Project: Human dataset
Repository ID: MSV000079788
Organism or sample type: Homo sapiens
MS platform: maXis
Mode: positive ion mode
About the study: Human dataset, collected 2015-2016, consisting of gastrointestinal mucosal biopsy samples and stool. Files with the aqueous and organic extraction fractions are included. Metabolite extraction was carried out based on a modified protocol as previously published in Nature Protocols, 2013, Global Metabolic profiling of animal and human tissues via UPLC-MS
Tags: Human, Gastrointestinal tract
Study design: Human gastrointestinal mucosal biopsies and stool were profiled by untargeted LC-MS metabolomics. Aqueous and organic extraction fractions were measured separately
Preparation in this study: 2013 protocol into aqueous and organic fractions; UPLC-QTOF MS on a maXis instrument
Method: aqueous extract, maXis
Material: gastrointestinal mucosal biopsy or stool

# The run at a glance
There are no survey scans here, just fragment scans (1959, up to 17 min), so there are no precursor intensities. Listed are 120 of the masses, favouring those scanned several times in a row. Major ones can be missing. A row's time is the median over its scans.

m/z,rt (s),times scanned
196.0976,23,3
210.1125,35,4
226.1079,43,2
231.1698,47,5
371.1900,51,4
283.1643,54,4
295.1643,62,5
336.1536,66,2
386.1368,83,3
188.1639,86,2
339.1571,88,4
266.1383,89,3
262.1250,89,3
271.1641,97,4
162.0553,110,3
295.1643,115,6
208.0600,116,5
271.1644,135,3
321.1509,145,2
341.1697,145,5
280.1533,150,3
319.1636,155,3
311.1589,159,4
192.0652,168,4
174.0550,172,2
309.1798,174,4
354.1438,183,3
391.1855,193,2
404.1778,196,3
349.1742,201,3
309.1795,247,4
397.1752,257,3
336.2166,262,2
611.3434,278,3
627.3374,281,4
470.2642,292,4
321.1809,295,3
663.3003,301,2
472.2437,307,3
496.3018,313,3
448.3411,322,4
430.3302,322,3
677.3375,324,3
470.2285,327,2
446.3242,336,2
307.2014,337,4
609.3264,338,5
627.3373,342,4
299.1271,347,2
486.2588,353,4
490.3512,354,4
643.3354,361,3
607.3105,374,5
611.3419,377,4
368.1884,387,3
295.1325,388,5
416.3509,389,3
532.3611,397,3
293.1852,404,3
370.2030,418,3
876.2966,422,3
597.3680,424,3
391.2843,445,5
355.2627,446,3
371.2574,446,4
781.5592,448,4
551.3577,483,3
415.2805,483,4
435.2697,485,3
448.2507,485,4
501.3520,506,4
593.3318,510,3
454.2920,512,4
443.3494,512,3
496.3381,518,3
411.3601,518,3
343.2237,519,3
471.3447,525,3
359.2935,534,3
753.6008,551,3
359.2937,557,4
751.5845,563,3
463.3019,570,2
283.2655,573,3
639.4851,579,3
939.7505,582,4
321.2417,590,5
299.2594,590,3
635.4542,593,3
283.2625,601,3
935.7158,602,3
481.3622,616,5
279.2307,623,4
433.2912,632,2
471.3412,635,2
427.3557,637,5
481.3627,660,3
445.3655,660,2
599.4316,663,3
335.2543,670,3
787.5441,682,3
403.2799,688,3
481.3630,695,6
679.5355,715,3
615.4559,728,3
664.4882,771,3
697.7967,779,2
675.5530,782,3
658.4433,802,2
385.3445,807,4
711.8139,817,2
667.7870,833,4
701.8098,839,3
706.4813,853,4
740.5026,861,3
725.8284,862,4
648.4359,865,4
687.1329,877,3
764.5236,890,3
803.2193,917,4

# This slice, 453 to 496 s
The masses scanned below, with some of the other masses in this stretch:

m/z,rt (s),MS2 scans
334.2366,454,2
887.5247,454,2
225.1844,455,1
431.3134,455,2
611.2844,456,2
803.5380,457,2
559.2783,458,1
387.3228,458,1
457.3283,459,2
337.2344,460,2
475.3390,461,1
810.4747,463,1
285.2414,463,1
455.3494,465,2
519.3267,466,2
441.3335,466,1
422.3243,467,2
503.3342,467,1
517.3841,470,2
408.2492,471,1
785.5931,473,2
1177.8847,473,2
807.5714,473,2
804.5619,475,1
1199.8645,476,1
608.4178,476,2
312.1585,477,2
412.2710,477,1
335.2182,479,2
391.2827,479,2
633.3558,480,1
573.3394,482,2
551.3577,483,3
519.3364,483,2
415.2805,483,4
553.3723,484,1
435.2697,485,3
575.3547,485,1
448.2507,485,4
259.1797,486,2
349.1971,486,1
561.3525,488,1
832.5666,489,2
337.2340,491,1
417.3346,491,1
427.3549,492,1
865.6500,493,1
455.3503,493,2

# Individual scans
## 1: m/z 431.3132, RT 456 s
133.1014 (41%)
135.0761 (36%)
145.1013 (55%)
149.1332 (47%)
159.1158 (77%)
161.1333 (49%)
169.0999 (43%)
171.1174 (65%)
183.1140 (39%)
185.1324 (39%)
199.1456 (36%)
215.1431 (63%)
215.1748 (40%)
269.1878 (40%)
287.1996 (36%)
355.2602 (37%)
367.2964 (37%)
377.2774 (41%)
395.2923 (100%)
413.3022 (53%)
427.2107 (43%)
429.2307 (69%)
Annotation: Composition C27H43O4+; not identified further.

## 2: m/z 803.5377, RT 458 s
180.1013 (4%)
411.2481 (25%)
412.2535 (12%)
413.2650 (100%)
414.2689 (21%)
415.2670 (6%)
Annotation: Composition C48H76NaO8+; not identified further. Likely class: Steroids and steroid derivatives.
Annotated peaks:
411.2481: C24H36NaO4+
413.2650: C24H38NaO4+

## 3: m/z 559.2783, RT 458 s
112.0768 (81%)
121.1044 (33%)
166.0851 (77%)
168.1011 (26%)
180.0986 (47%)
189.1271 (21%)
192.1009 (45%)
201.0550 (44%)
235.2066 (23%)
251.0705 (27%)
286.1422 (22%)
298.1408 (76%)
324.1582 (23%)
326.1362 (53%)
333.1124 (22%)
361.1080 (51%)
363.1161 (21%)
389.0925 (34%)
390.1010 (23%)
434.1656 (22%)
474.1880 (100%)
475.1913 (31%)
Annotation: Tentative composition C33H39N2O6+.
Structure candidates for C33H38N2O6 [M+H]+, most likely first:
O=C(C1C=CC(c2ccc3c(c2)OCO3)C(C(=O)N2CCCC2)C1CCc1ccc2c(c1)OCO2)N1CCCCC1: 0.14
none of these: 0.86
Annotated peaks:
166.0851: C9H12NO2+
168.1011: C9H14NO2+
189.1271: C13H17O+
192.1009: C11H14NO2+
201.0550: C12H9O3+
235.2066: C16H27O+
251.0705: C16H11O3+
286.1422: C17H20NO3+
298.1408: C15H22O6+•
324.1582: C20H22NO3+
333.1124: C21H17O4+
361.1080: C22H17O5+
474.1880: C28H28NO6+ (C5H11N lost)

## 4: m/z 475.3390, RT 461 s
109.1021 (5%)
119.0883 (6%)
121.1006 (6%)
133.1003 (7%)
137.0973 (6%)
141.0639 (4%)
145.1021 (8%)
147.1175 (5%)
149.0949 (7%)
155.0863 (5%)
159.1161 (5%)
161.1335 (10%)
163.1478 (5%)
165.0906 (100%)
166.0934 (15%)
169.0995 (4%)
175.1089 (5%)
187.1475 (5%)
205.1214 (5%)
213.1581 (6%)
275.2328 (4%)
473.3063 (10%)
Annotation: Tentative composition C29H47O5+.
Annotated peaks:
121.1006: C9H13+
133.1003: C10H13+
147.1175: C11H15+
149.0949: C10H13O+
155.0863: C12H11+
159.1161: C12H15+
163.1478: C12H19+
165.0906: C10H13O2+
187.1475: C14H19+
205.1214: C13H17O2+

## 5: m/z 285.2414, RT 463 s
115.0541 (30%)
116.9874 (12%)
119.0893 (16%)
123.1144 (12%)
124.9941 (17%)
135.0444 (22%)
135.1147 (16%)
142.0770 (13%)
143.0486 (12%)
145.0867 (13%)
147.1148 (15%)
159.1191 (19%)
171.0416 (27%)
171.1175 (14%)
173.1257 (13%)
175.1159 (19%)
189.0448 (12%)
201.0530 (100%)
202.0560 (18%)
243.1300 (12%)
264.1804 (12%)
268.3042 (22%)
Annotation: No annotation.

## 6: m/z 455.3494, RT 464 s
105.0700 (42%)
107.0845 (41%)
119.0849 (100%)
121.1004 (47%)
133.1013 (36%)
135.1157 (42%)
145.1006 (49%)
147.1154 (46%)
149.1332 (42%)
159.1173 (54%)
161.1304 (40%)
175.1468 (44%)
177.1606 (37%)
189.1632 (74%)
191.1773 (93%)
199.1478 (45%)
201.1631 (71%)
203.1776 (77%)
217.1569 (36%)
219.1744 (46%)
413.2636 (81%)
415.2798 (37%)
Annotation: Composition C30H47O3+; not identified further. Likely class: Prenol lipids.
Structure candidates, most likely first:
3-Hydroxy-11-ursen-28,13-olide, CC1CCC23CCC4(C)C5(C)CCC6C(C)(C)C(O)CCC6(C)C5C=CC4(OC2=O)C3C1C as [M+H]+: 0.08
Corosolic acid, CC1CCC2(C(=O)O)CCC3(C)C(=CCC4C5(C)CC(O)C(O)C(C)(C)C5CCC43C)C2C1C as [M+H-H2O]+: 0.03
none of these: 0.89
Annotated peaks:
105.0700: C8H9+
107.0845: C8H11+
119.0849: C9H11+
121.1004: C9H13+
133.1013: C10H13+
135.1157: C10H15+
145.1006: C11H13+
149.1332: C11H17+
159.1173: C12H15+
189.1632: C14H21+
199.1478: C15H19+
201.1631: C15H21+
219.1744: C15H23O+

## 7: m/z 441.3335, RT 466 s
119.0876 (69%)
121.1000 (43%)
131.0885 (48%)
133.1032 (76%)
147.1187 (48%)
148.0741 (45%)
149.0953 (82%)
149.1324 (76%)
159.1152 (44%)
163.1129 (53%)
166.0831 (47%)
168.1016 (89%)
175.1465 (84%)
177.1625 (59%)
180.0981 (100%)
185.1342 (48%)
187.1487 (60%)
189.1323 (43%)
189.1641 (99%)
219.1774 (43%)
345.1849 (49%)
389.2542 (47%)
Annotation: Tentative composition C29H45O3+. This scan alone may not settle the call.

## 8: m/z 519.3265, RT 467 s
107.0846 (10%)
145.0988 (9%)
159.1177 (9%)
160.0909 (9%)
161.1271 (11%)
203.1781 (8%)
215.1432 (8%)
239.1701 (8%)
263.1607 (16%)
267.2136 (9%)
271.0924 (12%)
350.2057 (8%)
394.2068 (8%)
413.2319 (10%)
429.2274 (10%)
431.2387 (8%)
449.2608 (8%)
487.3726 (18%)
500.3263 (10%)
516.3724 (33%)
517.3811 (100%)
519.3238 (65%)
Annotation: Fragments with one fitting formula: 107.0846 C8H11+.

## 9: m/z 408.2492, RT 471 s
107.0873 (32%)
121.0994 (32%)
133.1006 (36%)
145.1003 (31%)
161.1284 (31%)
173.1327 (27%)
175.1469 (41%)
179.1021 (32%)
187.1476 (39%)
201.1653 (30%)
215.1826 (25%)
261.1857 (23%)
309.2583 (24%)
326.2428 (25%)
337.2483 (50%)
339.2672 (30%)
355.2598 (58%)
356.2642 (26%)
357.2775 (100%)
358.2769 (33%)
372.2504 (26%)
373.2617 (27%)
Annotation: Fragments with one fitting formula: 173.1327 C13H17+, 161.1284 C7H17N2O2+, 145.1003 C11H13+, 133.1006 C10H13+.

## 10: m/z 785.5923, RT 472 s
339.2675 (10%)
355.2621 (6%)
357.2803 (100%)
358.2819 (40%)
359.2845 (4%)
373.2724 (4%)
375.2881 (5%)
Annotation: Composition C48H81O8+; not identified further. Likely class: Steroids and steroid derivatives.
Annotated peaks:
339.2675: C24H35O+
355.2621: C24H35O2+
357.2803: C24H37O2+
373.2724: C24H37O3+
375.2881: C24H39O3+

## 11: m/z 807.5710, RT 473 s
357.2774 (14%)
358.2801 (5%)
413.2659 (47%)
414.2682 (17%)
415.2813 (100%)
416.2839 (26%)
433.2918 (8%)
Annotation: Composition C48H80NaO8+; not identified further. Likely class: Steroids and steroid derivatives.
Annotated peaks:
415.2813: C24H40NaO4+
433.2918: C24H42NaO5+

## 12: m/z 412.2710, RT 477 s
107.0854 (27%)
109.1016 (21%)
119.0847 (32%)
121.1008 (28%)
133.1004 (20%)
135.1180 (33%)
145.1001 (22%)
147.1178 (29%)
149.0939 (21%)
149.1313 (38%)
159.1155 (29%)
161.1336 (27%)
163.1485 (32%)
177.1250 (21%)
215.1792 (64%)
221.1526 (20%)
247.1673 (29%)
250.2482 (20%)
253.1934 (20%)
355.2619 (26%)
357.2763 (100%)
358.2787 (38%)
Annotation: Fragments with one fitting formula: 163.1485 C12H19+, 145.1001 C11H13+, 133.1004 C10H13+, 121.1008 C9H13+, 119.0847 C9H11+, 109.1016 C8H13+, 107.0854 C8H11+.

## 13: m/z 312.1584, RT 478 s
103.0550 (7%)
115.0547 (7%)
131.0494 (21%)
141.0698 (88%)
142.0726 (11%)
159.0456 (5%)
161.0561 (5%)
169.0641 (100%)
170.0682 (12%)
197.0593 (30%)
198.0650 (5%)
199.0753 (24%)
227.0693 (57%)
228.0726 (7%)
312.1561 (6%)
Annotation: Composition C19H22NO3+; not identified further. Likely class: Benzodioxoles.
Annotated peaks:
103.0550: C8H7+
115.0547: C9H7+
131.0494: C9H7O+
141.0698: C11H9+
169.0641: C12H9O+
197.0593: C13H9O2+
199.0753: C13H11O2+
227.0693: C14H11O3+ (C5H11N lost)
312.1561: C19H22NO3+ (precursor)

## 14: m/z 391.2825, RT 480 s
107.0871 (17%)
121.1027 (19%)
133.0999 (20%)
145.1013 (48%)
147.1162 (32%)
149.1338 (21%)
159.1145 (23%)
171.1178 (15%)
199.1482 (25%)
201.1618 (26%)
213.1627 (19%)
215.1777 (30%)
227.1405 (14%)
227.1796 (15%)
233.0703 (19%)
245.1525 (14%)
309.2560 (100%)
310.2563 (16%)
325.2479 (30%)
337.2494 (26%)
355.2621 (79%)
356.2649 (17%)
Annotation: Composition C24H39O4+; not identified further. This scan alone may not settle the call.
Structure candidates for C24H38O4 [M+H]+, most likely first:
12-Ketolithocholic acid, CC(CCC(=O)O)C1CCC2C3CCC4CC(O)CCC4(C)C3CC(=O)C12C: 0.09
Apocholic acid, CC(CCC(=O)O)C1CCC2=C3CCC4CC(O)CCC4(C)C3CC(O)C21C: 0.06
12alpha-hydroxy-3-oxo-5beta-cholan-24-oate, CC(CCC(=O)O)C1CCC2C3CCC4CC(=O)CCC4(C)C3CC(O)C12C: 0.05
none of these: 0.80
Annotated peaks:
145.1013: C11H13+
147.1162: C11H15+
199.1482: C15H19+
213.1627: C16H21+
227.1796: C17H23+
245.1525: C16H21O2+
309.2560: C23H33+
355.2621: C24H35O2+ (2 H2O lost)

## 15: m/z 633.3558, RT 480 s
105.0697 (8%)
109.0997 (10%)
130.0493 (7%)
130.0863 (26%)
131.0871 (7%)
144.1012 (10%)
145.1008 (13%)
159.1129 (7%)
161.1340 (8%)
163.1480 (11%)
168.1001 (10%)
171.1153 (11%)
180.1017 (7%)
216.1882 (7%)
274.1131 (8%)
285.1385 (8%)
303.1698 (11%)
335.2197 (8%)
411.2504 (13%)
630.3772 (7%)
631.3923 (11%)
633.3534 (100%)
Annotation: Fragments with one fitting formula: 163.1480 C12H19+, 145.1008 C11H13+, 130.0863 C6H12NO2+, 130.0493 C5H8NO3+, 105.0697 C8H9+.

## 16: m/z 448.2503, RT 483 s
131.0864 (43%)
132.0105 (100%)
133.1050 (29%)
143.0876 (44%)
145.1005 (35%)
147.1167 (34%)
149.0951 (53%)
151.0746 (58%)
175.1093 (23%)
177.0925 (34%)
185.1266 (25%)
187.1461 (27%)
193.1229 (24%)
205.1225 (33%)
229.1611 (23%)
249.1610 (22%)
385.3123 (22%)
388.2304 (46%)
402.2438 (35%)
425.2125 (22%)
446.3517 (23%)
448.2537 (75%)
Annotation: Tentative composition C25H38NO4S+.
Annotated peaks:
132.0105: C4H6NO2S+
133.1050: C7H17S+
145.1005: C11H13+
147.1167: C11H15+
149.0951: C10H13O+
151.0746: C9H11O2+
193.1229: C12H17O2+
205.1225: C13H17O2+
229.1611: C13H25OS+
388.2304: C23H34NO2S+ (C2H4O2 lost)
402.2438: C24H36NO2S+ (CH2O2 lost)
448.2537: C25H38NO4S+ (precursor)

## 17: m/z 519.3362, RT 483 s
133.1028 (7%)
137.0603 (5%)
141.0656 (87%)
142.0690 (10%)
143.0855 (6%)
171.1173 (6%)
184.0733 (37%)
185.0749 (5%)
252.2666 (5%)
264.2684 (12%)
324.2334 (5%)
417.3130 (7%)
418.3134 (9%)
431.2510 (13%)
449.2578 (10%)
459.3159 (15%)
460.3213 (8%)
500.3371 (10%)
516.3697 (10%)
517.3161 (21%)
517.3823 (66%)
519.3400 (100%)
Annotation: Precursor loses C2H4O2 to 459.3159. Fragments with one fitting formula: 171.1173 C13H15+, 143.0855 C11H11+, 141.0656 C6H9N2O2+, 137.0603 C8H9O2+.

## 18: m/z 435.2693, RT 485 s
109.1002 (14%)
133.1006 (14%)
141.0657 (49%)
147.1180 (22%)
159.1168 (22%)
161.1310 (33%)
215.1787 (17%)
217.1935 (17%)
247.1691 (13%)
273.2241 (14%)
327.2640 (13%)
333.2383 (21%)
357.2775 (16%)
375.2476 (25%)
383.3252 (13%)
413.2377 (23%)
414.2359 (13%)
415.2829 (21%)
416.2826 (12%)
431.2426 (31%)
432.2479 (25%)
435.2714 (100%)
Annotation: Tentative composition C23H40NaO6+. This scan alone may not settle the call.

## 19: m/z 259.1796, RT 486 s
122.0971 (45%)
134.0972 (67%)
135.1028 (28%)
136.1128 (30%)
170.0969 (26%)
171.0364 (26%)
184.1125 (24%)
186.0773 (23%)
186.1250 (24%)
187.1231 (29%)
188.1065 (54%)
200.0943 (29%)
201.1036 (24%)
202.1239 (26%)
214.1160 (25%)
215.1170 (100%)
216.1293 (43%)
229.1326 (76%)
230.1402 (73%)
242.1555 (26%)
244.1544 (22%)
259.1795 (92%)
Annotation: Composition C16H23N2O+; not identified further.
Annotated peaks:
122.0971: C8H12N+
134.0972: C9H12N+
136.1128: C9H14N+
170.0969: C12H12N+ (C4H11NO lost)
184.1125: C13H14N+ (C3H9NO lost)
187.1231: C12H15N2+ (C4H8O lost)
188.1065: C12H14NO+ (C4H9N lost)
215.1170: C13H15N2O+ (C3H8 lost)
229.1326: C14H17N2O+ (C2H6 lost)
230.1402: C14H18N2O+•
259.1795: C16H23N2O+ (precursor)

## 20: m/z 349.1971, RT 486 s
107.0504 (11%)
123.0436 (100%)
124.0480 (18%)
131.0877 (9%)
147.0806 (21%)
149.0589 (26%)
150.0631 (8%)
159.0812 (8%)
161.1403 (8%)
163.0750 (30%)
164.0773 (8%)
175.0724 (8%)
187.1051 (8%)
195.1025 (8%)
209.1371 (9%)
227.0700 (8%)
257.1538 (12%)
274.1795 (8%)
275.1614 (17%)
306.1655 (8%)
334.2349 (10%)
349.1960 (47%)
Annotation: Fragments with one fitting formula: 161.1403 C6H17N4O+.

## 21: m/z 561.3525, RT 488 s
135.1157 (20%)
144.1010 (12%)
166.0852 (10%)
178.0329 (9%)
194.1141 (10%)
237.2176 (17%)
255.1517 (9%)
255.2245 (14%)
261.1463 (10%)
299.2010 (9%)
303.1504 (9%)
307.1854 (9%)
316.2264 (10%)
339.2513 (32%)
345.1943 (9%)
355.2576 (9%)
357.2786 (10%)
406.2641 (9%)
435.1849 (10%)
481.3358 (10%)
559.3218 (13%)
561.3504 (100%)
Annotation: Fragments with one fitting formula: 135.1157 C10H15+.

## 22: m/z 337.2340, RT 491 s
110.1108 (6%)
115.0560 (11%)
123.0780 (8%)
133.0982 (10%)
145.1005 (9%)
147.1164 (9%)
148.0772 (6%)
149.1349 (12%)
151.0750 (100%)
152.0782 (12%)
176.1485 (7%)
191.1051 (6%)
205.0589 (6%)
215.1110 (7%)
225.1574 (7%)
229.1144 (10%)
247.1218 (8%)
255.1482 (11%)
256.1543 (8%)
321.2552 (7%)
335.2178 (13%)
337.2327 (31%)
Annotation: Tentative composition C18H34NaO4+.
Annotated peaks:
123.0780: C6H12NaO+
145.1005: C11H13+
147.1164: C11H15+
151.0750: C9H11O2+
191.1051: C10H16NaO2+
337.2327: C18H34NaO4+ (precursor)

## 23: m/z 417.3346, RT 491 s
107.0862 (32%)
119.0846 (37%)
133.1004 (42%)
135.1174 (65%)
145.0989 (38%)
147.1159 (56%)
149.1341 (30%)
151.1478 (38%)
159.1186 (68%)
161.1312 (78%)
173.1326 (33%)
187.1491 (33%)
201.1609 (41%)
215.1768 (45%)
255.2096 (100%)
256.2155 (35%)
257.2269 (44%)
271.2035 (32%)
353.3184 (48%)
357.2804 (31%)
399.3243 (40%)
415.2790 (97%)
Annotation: Composition C27H45O3+; not identified further.

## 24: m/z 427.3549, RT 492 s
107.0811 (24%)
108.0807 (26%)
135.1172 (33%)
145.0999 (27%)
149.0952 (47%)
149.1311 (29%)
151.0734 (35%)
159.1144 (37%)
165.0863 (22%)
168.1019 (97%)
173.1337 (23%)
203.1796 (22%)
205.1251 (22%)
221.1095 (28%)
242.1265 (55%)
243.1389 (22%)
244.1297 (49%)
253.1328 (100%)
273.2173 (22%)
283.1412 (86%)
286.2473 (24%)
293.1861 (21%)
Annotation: Tentative composition C29H47O2+. Some main peaks are unassigned, so the spectrum may be mixed.

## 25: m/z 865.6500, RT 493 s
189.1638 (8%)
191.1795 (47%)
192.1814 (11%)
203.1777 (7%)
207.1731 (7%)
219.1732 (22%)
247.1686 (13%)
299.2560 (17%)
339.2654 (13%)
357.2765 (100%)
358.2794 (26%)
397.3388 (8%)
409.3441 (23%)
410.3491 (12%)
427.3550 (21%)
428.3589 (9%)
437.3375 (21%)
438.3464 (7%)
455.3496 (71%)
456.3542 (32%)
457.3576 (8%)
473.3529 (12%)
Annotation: Not annotated.

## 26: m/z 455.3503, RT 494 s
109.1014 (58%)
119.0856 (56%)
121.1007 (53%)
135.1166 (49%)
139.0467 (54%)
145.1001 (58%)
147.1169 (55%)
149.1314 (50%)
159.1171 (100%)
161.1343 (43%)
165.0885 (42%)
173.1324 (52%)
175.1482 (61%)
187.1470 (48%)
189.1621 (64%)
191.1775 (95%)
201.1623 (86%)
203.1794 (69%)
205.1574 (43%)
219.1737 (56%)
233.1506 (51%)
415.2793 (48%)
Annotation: Composition C30H47O3+; not identified further.

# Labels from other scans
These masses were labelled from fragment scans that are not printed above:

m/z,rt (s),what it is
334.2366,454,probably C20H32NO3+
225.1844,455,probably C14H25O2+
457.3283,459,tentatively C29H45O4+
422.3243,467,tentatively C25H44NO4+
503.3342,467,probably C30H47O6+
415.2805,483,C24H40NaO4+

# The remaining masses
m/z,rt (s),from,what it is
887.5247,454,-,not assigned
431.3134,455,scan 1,probably C27H43O4+
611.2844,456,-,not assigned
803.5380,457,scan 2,C48H76NaO8+
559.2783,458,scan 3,tentatively C33H39N2O6+
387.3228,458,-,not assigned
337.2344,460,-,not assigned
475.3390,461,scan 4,tentatively C29H47O5+
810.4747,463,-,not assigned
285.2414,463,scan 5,not assigned
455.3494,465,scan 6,C30H47O3+
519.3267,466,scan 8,not assigned
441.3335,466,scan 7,tentatively C29H45O3+
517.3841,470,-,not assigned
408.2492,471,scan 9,not assigned
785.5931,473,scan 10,C48H81O8+
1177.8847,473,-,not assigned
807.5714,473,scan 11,C48H80NaO8+
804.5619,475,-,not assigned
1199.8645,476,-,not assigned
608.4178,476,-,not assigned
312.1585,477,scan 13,C19H22NO3+
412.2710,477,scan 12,not assigned
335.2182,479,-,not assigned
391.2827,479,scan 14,probably C24H39O4+
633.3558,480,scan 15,not assigned
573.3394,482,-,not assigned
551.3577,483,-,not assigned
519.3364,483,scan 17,not assigned
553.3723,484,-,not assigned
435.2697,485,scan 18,tentatively C23H40NaO6+
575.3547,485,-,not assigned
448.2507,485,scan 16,tentatively C25H38NO4S+
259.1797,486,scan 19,C16H23N2O+
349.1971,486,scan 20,not assigned
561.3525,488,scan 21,not assigned
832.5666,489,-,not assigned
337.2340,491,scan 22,tentatively C18H34NaO4+
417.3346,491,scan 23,probably C27H45O3+
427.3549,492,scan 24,tentatively C29H47O2+ (the spectrum may be mixed)
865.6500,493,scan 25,not assigned
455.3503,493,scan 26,probably C30H47O3+